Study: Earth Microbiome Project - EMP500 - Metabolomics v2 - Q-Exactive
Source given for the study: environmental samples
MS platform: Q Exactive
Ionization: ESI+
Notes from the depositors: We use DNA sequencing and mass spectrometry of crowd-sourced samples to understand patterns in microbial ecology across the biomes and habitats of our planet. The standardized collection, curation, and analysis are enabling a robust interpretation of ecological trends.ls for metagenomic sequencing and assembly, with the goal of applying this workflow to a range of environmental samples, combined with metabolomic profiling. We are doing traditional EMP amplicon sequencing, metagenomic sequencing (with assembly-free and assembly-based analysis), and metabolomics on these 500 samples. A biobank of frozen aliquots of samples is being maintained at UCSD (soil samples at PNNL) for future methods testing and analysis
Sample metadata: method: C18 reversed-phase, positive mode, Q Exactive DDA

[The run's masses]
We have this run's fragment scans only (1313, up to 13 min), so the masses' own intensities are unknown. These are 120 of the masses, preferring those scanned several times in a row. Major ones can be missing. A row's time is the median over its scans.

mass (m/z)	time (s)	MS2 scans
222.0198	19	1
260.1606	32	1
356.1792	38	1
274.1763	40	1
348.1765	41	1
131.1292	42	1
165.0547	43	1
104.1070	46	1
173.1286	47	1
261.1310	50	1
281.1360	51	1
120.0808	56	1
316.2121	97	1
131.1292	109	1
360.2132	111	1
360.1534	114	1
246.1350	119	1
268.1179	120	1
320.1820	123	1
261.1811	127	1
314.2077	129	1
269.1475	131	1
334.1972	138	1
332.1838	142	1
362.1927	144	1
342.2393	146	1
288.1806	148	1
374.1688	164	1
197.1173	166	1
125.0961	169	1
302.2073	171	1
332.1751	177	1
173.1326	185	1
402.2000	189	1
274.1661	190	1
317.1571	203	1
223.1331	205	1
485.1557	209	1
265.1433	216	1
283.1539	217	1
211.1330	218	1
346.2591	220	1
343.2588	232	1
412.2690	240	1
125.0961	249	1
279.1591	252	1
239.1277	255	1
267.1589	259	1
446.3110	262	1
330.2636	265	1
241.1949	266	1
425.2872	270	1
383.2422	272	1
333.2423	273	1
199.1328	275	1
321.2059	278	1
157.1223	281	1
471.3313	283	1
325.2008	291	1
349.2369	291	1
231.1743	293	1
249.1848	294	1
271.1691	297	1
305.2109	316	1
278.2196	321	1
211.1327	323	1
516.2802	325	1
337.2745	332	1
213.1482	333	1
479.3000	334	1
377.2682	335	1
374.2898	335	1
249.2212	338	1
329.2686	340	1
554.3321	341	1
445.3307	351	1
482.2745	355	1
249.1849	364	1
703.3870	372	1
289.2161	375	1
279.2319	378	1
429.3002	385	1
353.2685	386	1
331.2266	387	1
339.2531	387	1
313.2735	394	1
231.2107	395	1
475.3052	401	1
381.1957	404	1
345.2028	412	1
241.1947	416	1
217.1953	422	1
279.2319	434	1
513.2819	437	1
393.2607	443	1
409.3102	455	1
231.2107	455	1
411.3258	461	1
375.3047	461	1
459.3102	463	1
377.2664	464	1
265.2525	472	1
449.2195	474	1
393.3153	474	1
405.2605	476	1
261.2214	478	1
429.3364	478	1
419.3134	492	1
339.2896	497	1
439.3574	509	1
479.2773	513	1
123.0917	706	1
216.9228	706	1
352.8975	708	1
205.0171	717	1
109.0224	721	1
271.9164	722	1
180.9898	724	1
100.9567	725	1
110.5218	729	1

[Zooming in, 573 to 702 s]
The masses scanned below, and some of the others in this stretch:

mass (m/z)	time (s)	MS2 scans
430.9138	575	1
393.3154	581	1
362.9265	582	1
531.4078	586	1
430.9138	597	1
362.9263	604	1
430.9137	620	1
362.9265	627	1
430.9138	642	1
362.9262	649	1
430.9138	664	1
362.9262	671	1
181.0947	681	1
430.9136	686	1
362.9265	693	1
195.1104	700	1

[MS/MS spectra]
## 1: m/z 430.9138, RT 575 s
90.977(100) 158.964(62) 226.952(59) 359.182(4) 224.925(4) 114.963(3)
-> Likely salt cluster ion.

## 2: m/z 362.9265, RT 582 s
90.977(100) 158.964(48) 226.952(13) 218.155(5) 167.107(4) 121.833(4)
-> Likely salt cluster ion.

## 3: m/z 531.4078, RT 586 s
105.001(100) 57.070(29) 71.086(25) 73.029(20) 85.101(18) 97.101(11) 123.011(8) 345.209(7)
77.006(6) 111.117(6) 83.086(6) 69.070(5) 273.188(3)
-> C30H58O5S, [M+H]+: CCCCCCCCCCCCOC(=O)CCSCCC(=O)OCCCCCCC(O)CCCCC or an isomer (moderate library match). Branching and double-bond position are not determined by this spectrum.
Assigned peaks: m/z 71.086 C5H11+; m/z 73.029 C3H5O2+; m/z 77.006 C2H5OS+; m/z 83.086 C6H11+; m/z 85.101 C6H13+; m/z 97.101 C7H13+; m/z 105.001 C3H5O2S+; m/z 111.117 C8H15+; m/z 123.011 C3H7O3S+; m/z 273.188 C15H29O2S+; m/z 345.209 C18H33O4S+

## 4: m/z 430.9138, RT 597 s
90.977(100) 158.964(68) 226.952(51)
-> Likely salt cluster ion.

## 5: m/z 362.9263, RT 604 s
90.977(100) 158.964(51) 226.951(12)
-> Likely salt cluster ion.

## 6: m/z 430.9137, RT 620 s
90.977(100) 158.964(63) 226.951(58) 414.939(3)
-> Likely salt cluster ion.

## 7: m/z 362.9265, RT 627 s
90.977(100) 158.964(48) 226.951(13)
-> Likely salt cluster ion.

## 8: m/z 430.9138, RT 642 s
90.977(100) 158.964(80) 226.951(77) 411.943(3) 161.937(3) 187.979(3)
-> Likely salt cluster ion.

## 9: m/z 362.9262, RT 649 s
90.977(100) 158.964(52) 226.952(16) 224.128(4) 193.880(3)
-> Likely salt cluster ion.

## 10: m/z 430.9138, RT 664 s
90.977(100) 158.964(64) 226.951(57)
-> Likely salt cluster ion.

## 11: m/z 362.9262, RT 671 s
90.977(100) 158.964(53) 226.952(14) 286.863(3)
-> Likely salt cluster ion.

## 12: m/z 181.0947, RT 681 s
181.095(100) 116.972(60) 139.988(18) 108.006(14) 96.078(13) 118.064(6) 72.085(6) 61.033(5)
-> Ion formula probably C7H14N2NaO2+.

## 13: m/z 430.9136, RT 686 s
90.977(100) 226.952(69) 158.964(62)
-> Likely salt cluster ion.

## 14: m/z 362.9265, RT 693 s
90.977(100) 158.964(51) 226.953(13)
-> Likely salt cluster ion.

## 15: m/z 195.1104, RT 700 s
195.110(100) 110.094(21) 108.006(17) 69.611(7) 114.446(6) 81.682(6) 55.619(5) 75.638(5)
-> Likely formula C8H16N2O2 ([M+Na]+, ion C8H16N2NaO2+).
Assigned peaks: m/z 108.006 C3H3NNaO2+ (C5H13N lost); m/z 110.094 C5H13NNa+ (C3H3NO2 lost); m/z 195.110 C8H16N2NaO2+ precursor

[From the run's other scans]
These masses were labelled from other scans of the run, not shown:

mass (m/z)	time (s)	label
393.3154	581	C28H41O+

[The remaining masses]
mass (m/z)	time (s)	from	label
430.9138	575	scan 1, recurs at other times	probably a salt cluster ion (perhaps background, or a peak's tail)
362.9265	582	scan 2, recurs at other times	probably a salt cluster ion (perhaps background, or a peak's tail)
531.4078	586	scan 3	tentatively CCCCCCCCCCCCOC(=O)CCSCCC(=O)OCCCCCCC(O)CCCCC or an isomer, C30H58O5S [M+H]+, usually a lab contaminant
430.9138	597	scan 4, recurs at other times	probably a salt cluster ion (perhaps background, or a peak's tail)
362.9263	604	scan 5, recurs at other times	probably a salt cluster ion (perhaps background, or a peak's tail)
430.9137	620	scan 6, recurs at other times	probably a salt cluster ion (perhaps background, or a peak's tail)
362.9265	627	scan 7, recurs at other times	probably a salt cluster ion (perhaps background, or a peak's tail)
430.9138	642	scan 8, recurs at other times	probably a salt cluster ion (perhaps background, or a peak's tail)
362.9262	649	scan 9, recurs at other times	probably a salt cluster ion (perhaps background, or a peak's tail)
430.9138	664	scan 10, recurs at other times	probably a salt cluster ion (perhaps background, or a peak's tail)
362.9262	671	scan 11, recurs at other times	probably a salt cluster ion (perhaps background, or a peak's tail)
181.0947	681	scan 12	tentatively C7H14N2NaO2+
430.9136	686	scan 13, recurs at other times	probably a salt cluster ion (perhaps background, or a peak's tail)
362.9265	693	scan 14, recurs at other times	probably a salt cluster ion (perhaps background, or a peak's tail)
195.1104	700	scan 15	probably C8H16N2O2 [M+Na]+